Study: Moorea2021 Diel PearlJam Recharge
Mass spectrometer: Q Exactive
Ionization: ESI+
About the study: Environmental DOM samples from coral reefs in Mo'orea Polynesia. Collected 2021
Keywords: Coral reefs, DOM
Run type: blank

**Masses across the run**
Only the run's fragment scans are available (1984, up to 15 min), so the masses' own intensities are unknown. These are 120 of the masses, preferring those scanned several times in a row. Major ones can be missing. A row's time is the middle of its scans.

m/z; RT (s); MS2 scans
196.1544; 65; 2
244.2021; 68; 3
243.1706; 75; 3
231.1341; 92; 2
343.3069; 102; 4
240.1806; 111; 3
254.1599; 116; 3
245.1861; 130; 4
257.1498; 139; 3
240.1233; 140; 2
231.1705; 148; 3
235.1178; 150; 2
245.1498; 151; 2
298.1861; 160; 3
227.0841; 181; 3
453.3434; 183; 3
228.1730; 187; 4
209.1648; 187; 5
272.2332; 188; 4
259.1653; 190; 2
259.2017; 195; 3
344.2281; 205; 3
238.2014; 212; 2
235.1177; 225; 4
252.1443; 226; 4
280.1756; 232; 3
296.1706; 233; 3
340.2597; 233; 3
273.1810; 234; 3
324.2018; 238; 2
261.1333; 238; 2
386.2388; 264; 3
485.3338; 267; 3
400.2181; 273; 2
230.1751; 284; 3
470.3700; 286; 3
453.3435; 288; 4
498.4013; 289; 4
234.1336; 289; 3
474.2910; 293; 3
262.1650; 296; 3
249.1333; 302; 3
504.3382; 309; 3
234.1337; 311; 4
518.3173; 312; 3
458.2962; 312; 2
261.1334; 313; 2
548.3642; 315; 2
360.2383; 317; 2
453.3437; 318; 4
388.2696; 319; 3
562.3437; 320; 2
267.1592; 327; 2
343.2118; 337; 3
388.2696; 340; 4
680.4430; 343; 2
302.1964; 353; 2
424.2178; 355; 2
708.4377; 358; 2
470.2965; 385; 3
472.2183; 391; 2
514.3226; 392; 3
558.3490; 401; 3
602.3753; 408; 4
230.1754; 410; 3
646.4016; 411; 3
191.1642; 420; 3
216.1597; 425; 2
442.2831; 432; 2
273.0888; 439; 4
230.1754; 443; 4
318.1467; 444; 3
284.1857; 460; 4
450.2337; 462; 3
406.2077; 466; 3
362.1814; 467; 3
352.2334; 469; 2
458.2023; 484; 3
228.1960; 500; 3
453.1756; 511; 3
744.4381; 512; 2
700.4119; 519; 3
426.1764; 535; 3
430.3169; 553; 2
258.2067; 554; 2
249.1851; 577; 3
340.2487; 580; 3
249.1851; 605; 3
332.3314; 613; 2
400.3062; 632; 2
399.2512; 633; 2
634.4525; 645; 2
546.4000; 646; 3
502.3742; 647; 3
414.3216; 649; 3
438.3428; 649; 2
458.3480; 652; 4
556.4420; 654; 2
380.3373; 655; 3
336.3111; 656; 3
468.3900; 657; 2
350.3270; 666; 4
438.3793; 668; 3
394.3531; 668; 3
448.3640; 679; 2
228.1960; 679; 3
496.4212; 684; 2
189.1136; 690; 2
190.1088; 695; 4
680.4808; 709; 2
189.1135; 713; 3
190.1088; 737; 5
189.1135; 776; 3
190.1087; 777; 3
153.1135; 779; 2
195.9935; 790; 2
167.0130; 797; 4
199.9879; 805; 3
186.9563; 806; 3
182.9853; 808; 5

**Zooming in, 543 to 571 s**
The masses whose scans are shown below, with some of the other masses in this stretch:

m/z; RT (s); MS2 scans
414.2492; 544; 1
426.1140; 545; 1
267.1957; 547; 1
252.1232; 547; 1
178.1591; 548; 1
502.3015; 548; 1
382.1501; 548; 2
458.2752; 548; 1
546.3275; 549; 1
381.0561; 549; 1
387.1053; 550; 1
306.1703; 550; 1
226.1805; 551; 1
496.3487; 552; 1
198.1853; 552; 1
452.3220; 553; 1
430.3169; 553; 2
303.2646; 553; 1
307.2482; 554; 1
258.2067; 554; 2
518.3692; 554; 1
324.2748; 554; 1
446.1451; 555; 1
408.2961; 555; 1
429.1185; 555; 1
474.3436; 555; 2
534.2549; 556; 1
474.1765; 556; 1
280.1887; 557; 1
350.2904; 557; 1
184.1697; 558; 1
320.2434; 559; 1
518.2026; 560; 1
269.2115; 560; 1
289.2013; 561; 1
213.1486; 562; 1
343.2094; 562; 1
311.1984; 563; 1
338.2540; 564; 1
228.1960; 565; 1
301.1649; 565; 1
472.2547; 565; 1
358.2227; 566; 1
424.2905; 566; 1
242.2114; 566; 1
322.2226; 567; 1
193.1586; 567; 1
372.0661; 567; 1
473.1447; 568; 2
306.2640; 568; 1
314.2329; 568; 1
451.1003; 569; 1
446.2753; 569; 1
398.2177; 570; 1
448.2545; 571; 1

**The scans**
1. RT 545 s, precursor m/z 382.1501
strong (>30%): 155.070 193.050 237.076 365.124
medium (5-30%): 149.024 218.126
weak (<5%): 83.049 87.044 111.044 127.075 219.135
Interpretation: Likely formula C18H20O8 ([M+NH4]+, ion C18H24NO8+). Estimated probability 0.94. Likely class: Carboxylic acids and derivatives.
Candidates for C18H20O8 [M+NH4]+, with the chance of each: O=C1CCCCC(=O)OCCOC(=O)c2cccc(c2)C(=O)OCCO1: 15%; O=C1CCCCC(=O)OCCOC(=O)c2ccccc2C(=O)OCCO1 (in silico): 5%; O=C1CCCCC(=O)OCCOC(=O)c2ccc(cc2)C(=O)OCCO1 (in silico): 3%; not listed: 77%
Assigned peaks: 149.024 C8H5O3+; 155.070 C8H11O3+; 193.050 C10H9O4+; 237.076 C12H13O5+; 365.124 C18H21O8+ (loss of NH3)

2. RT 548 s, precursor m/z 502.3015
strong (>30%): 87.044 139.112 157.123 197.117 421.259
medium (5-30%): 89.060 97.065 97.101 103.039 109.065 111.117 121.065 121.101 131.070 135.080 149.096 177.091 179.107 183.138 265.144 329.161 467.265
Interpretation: Likely formula C25H40O9 ([M+NH4]+, ion C25H44NO9+). Estimated probability 0.94.
Assigned peaks: 87.044 C4H7O2+; 89.060 C4H9O2+; 97.065 C6H9O+; 97.101 C7H13+; 103.039 C4H7O3+; 109.065 C7H9O+; 111.117 C8H15+; 121.065 C8H9O+; 121.101 C9H13+; 131.070 C6H11O3+; 135.080 C9H11O+; 139.112 C9H15O+; 149.096 C10H13O+; 157.123 C9H17O2+; 177.091 C11H13O2+; 179.107 C11H15O2+; 183.138 C11H19O2+; 197.117 C11H17O3+; 265.144 C15H21O4+; 329.161 C16H25O7+; 421.259 C24H37O6+; 467.265 C25H39O8+ (loss of H2O + NH3)

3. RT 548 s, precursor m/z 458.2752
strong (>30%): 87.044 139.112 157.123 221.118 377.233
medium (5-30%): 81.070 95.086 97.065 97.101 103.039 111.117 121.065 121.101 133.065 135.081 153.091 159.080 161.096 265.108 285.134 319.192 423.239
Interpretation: Likely formula C23H36O8 ([M+NH4]+, ion C23H40NO8+). Estimated probability 0.94.
Assigned peaks: 81.070 C6H9+; 87.044 C4H7O2+; 95.086 C7H11+; 97.065 C6H9O+; 97.101 C7H13+; 103.039 C4H7O3+; 111.117 C8H15+; 121.065 C8H9O+; 121.101 C9H13+; 133.065 C9H9O+; 135.081 C9H11O+; 139.112 C9H15O+; 153.091 C9H13O2+; 157.123 C9H17O2+; 159.080 C11H11O+; 161.096 C11H13O+; 221.118 C13H17O3+; 285.134 C14H21O6+; 377.233 C22H33O5+; 423.239 C23H35O7+ (loss of H2O + NH3)

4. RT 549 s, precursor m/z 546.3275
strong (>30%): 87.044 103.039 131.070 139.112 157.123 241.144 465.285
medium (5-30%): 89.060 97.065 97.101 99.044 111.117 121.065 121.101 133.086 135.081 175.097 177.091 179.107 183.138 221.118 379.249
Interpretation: Likely formula C27H44O10 ([M+NH4]+, ion C27H48NO10+). Estimated probability 0.97.
Assigned peaks: 87.044 C4H7O2+; 89.060 C4H9O2+; 97.065 C6H9O+; 97.101 C7H13+; 99.044 C5H7O2+; 103.039 C4H7O3+; 111.117 C8H15+; 121.065 C8H9O+; 121.101 C9H13+; 131.070 C6H11O3+; 133.086 C6H13O3+; 135.081 C9H11O+; 139.112 C9H15O+; 157.123 C9H17O2+; 175.097 C8H15O4+; 177.091 C11H13O2+; 179.107 C11H15O2+; 183.138 C11H19O2+; 221.118 C13H17O3+; 241.144 C13H21O4+; 379.249 C22H35O5+; 465.285 C26H41O7+

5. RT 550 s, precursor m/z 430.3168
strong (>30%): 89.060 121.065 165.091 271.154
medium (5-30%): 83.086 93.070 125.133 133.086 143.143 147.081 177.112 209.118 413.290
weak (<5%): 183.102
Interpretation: Likely formula C23H40O6 ([M+NH4]+, ion C23H44NO6+). Estimated probability 1.00.
Assigned peaks: 83.086 C6H11+; 93.070 C7H9+; 121.065 C8H9O+; 125.133 C9H17+; 143.143 C9H19O+; 147.081 C10H11O+; 165.091 C10H13O2+; 183.102 C10H15O3+; 209.118 C12H17O3+; 271.154 C14H23O5+; 413.290 C23H41O6+ (loss of NH3)

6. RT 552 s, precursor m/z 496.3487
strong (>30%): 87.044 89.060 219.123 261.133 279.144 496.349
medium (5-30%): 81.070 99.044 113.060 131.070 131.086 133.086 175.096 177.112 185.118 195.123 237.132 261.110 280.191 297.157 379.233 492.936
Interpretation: Likely formula C24H46O9 ([M+NH4]+, ion C24H50NO9+). Estimated probability 0.92.
Assigned peaks: 81.070 C6H9+; 87.044 C4H7O2+; 89.060 C4H9O2+; 99.044 C5H7O2+; 113.060 C6H9O2+; 131.070 C6H11O3+; 131.086 C10H11+; 133.086 C6H13O3+; 175.096 C8H15O4+; 177.112 C8H17O4+; 185.118 C10H17O3+; 195.123 C8H19O5+; 219.123 C10H19O5+; 261.133 C12H21O6+; 279.144 C12H23O7+; 379.233 C18H35O8+; 496.349 C24H50NO9+ (precursor)

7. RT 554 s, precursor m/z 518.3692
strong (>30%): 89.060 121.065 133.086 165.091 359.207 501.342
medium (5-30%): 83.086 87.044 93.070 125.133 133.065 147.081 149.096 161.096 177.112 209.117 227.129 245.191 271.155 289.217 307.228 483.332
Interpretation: Likely formula C27H48O8 ([M+NH4]+, ion C27H52NO8+). Estimated probability 1.00. Likely class: Benzene and substituted derivatives.
Assigned peaks: 83.086 C6H11+; 87.044 C4H7O2+; 93.070 C7H9+; 121.065 C8H9O+; 125.133 C9H17+; 133.065 C9H9O+; 147.081 C10H11O+; 149.096 C10H13O+; 161.096 C11H13O+; 165.091 C10H13O2+; 209.117 C12H17O3+; 227.129 C12H19O4+; 245.191 C17H25O+; 271.155 C14H23O5+; 359.207 C18H31O7+; 483.332 C27H47O7+ (loss of H2O + NH3); 501.342 C27H49O8+ (loss of NH3)

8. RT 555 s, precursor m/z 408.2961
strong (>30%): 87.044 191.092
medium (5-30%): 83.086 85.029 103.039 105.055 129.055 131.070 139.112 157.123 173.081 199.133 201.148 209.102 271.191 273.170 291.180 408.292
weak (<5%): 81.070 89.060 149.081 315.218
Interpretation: Likely formula C20H38O7 ([M+NH4]+, ion C20H42NO7+). Estimated probability 0.95.
Assigned peaks: 81.070 C6H9+; 83.086 C6H11+; 85.029 C4H5O2+; 87.044 C4H7O2+; 89.060 C4H9O2+; 103.039 C4H7O3+; 105.055 C4H9O3+; 129.055 C6H9O3+; 131.070 C6H11O3+; 139.112 C9H15O+; 149.081 C6H13O4+; 157.123 C9H17O2+; 173.081 C8H13O4+; 191.092 C8H15O5+; 199.133 C11H19O3+; 201.148 C11H21O3+; 209.102 C8H17O6+; 291.180 C14H27O6+; 408.292 C20H42NO7+ (precursor)

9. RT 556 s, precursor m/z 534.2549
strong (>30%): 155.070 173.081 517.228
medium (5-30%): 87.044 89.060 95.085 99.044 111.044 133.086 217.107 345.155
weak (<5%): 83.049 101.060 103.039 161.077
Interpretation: Likely formula C24H36O12 ([M+NH4]+, ion C24H40NO12+). Estimated probability 0.91.
Candidates for C24H36O12 [M+NH4]+, with the chance of each: O=C1CCCCC(=O)OCCOC(=O)CCCCC(=O)OCCOC(=O)CCCCC(=O)OCCO1 (in silico): 22%; not listed: 78%
Assigned peaks: 83.049 C5H7O+; 87.044 C4H7O2+; 89.060 C4H9O2+; 95.085 C7H11+; 99.044 C5H7O2+; 101.060 C5H9O2+; 103.039 C4H7O3+; 111.044 C6H7O2+; 133.086 C6H13O3+; 155.070 C8H11O3+; 173.081 C8H13O4+; 217.107 C10H17O5+; 345.155 C16H25O8+; 517.228 C24H37O12+ (loss of NH3)

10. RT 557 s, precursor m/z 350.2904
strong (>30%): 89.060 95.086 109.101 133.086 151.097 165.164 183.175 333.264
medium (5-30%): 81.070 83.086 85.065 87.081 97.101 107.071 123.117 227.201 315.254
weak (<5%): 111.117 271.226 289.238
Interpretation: Likely formula C18H36O5 ([M+NH4]+, ion C18H40NO5+). Estimated probability 0.99.
Assigned peaks: 81.070 C6H9+; 83.086 C6H11+; 85.065 C5H9O+; 87.081 C5H11O+; 95.086 C7H11+; 97.101 C7H13+; 107.071 C4H11O3+; 109.101 C8H13+; 111.117 C8H15+; 123.117 C9H15+; 151.097 C6H15O4+; 165.164 C12H21+; 183.175 C12H23O+; 271.226 C16H31O3+; 315.254 C18H35O4+ (loss of H2O + NH3); 333.264 C18H37O5+ (loss of NH3)

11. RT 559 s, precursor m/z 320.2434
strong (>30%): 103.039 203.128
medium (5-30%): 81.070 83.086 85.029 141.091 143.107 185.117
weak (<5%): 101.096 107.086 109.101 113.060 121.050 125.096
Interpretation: Likely formula C16H30O5 ([M+NH4]+, ion C16H34NO5+). Estimated probability 0.92.
Assigned peaks: 81.070 C6H9+; 83.086 C6H11+; 85.029 C4H5O2+; 103.039 C4H7O3+; 109.101 C8H13+; 125.096 C8H13O+; 141.091 C8H13O2+; 143.107 C8H15O2+; 203.128 C10H19O4+

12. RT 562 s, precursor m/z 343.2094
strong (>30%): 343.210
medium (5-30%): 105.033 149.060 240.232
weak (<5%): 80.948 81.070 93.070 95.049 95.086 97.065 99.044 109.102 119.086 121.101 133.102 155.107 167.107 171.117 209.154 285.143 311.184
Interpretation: Composition C16H32NaO6+; not identified further. This ion alone may not settle the call.

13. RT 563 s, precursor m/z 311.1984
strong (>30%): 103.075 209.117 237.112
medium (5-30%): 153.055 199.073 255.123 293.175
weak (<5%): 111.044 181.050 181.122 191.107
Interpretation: Best ion formula, uncertain: C14H32O5P+. The call may need more than this one scan. Much of the strong signal is not assigned to this ion.

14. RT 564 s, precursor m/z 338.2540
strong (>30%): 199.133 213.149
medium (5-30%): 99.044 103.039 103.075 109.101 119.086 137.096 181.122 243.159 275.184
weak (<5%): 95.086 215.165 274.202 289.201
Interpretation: Likely formula C16H32O6 ([M+NH4]+, ion C16H36NO6+). Much of the strong signal is not assigned to this ion.

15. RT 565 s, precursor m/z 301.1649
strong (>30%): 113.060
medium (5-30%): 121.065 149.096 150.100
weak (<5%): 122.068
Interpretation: Best ion formula, uncertain: C15H25O6+. A better scan would help confirm this. Estimated probability 0.79.
Candidates for C15H24O6 [M+H]+, with the chance of each: CCC(=O)OC1CC2CC(OC(=O)CO)C1(C)OC2(C)C: 7%; CC(=O)COC1CC2CC(OCC(=O)O)C1(C)OC2(C)C: 3%; not listed: 90%
Assigned peaks: 113.060 C6H9O2+; 121.065 C8H9O+; 149.096 C10H13O+

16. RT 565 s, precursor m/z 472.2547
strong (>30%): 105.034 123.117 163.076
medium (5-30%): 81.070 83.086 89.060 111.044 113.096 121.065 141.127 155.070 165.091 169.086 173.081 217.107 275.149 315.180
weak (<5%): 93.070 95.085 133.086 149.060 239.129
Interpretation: Likely formula C23H34O9 ([M+NH4]+, ion C23H38NO9+). Estimated probability 0.91. Likely class: Benzene and substituted derivatives.
Assigned peaks: 81.070 C6H9+; 83.086 C6H11+; 89.060 C4H9O2+; 93.070 C7H9+; 95.085 C7H11+; 105.034 C7H5O+; 111.044 C6H7O2+; 113.096 C7H13O+; 121.065 C8H9O+; 123.117 C9H15+; 133.086 C6H13O3+; 141.127 C9H17O+; 149.060 C9H9O2+; 155.070 C8H11O3+; 163.076 C10H11O2+; 165.091 C10H13O2+; 169.086 C9H13O3+; 173.081 C8H13O4+; 217.107 C10H17O5+; 239.129 C13H19O4+; 275.149 C13H23O6+; 315.180 C16H27O6+

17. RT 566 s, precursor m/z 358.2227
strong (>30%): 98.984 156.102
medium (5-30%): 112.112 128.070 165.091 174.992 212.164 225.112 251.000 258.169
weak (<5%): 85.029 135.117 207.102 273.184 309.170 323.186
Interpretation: Best ion formula, uncertain: C18H32NO6+. This ion alone may not settle the call. Estimated probability 0.56.
Assigned peaks: 85.029 C4H5O2+; 112.112 C7H14N+; 128.070 C6H10NO2+; 156.102 C8H14NO2+; 165.091 C10H13O2+; 212.164 C12H22NO2+; 225.112 C12H17O4+

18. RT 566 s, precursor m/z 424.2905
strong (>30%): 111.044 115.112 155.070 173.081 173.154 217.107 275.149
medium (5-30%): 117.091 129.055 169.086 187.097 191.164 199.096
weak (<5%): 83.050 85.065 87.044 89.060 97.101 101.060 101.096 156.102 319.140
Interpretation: Likely formula C20H38O8 ([M+NH4]+, ion C20H42NO8+). Estimated probability 0.98.
Assigned peaks: 83.050 C5H7O+; 89.060 C4H9O2+; 97.101 C7H13+; 101.060 C5H9O2+; 111.044 C6H7O2+; 115.112 C7H15O+; 117.091 C6H13O2+; 129.055 C6H9O3+; 155.070 C8H11O3+; 169.086 C9H13O3+; 173.081 C8H13O4+; 173.154 C10H21O2+; 187.097 C9H15O4+; 191.164 C10H23O3+; 199.096 C10H15O4+; 217.107 C10H17O5+

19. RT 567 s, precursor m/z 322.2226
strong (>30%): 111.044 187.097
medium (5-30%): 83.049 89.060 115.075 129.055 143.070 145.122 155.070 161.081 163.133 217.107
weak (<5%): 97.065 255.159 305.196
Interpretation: Composition C15H32NO6+; not identified further. Estimated probability 1.00.
Assigned peaks: 83.049 C5H7O+; 89.060 C4H9O2+; 111.044 C6H7O2+; 115.075 C6H11O2+; 129.055 C6H9O3+; 143.070 C7H11O3+; 145.122 C8H17O2+; 155.070 C8H11O3+; 161.081 C7H13O4+; 163.133 C8H19O3+; 305.196 C15H29O6+ (loss of NH3)

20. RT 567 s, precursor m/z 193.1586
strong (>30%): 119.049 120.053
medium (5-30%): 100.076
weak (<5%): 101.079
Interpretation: Composition C13H21O+; not identified further. A better scan would help confirm this. Much of the strong signal is not assigned to this ion.

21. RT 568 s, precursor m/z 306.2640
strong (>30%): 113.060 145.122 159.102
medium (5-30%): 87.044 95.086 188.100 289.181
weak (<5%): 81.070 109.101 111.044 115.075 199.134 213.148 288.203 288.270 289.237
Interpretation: Likely formula C16H32O4 ([M+NH4]+, ion C16H36NO4+). Estimated probability 0.72.
Assigned peaks: 87.044 C4H7O2+; 95.086 C7H11+; 109.101 C8H13+; 113.060 C6H9O2+; 145.122 C8H17O2+; 159.102 C8H15O3+

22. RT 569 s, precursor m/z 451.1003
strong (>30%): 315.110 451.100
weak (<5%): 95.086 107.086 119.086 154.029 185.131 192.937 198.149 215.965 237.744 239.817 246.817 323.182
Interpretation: Best ion formula, uncertain: C22H20NaO9+. This ion alone may not settle the call.

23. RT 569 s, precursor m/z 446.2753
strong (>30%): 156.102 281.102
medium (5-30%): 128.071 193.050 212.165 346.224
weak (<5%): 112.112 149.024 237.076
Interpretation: Composition C22H40NO8+; not identified further. A better scan would help confirm this. Estimated probability 0.92.
Assigned peaks: 149.024 C8H5O3+; 156.102 C8H14NO2+; 193.050 C10H9O4+; 212.165 C12H22NO2+; 237.076 C12H13O5+; 346.224 C17H32NO6+

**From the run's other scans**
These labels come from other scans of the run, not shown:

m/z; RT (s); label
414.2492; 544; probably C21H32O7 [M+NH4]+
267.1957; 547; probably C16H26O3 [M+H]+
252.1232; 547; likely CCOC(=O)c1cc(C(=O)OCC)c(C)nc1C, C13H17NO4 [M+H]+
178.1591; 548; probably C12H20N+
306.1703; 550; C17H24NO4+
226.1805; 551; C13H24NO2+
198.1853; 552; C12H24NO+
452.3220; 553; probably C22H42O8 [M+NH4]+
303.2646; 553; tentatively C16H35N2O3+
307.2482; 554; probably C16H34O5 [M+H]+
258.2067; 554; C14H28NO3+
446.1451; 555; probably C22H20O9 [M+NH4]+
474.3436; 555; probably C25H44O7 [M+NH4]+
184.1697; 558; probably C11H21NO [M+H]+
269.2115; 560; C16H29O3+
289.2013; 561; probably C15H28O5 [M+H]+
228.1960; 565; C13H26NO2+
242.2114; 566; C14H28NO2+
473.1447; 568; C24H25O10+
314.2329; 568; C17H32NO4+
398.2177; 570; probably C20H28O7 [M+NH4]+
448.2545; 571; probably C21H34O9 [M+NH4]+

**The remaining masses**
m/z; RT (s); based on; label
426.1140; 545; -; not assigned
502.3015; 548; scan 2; probably C25H40O9 [M+NH4]+
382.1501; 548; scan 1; probably C18H20O8 [M+NH4]+
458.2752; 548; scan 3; probably C23H36O8 [M+NH4]+
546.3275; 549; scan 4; probably C27H44O10 [M+NH4]+
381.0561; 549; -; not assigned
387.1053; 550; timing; probably [M+Na]+ of the molecule that gives 382.1501 (C18H20O8)
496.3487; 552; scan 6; probably C24H46O9 [M+NH4]+
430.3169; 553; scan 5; probably C23H40O6 [M+NH4]+
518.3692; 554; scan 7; probably C27H48O8 [M+NH4]+
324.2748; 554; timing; probably [M+NH4]+ of the molecule that gives 307.2482 (C16H34O5)
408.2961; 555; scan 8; probably C20H38O7 [M+NH4]+
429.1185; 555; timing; probably [M+H]+ of the molecule that gives 446.1451 (C22H20O9)
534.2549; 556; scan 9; probably C24H36O12 [M+NH4]+
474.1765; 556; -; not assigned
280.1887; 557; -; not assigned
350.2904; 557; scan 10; probably C18H36O5 [M+NH4]+
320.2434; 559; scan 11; probably C16H30O5 [M+NH4]+
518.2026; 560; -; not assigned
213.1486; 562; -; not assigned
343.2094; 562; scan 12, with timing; probably [M+Na]+ of the molecule that gives 338.2540 (C16H32O6)
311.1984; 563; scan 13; tentatively C14H32O5P+ (the spectrum may be mixed)
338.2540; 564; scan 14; probably C16H32O6 [M+NH4]+ (the spectrum may be mixed)
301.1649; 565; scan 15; tentatively C15H25O6+
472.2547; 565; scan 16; probably C23H34O9 [M+NH4]+
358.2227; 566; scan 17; tentatively C18H32NO6+
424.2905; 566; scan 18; probably C20H38O8 [M+NH4]+
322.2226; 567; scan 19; C15H32NO6+
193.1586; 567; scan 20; probably C13H21O+ (the spectrum may be mixed)
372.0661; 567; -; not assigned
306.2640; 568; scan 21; probably C16H32O4 [M+NH4]+
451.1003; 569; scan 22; tentatively C22H20NaO9+
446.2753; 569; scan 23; probably C22H40NO8+

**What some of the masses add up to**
- At 548 s, 2 masses probably come from one molecule, C18H20O8: 382.1501 [M+NH4]+ and 387.1053 [M+Na]+.
- At 554 s, 2 masses probably come from one molecule, C16H34O5: 307.2482 [M+H]+ and 324.2748 [M+NH4]+.
- At 555 s, 2 masses probably come from one molecule, C22H20O9: 446.1451 [M+NH4]+ and 429.1185 [M+H]+.
- At 564 s, 2 masses probably come from one molecule, C16H32O6: 338.2540 [M+NH4]+ and 343.2094 [M+Na]+.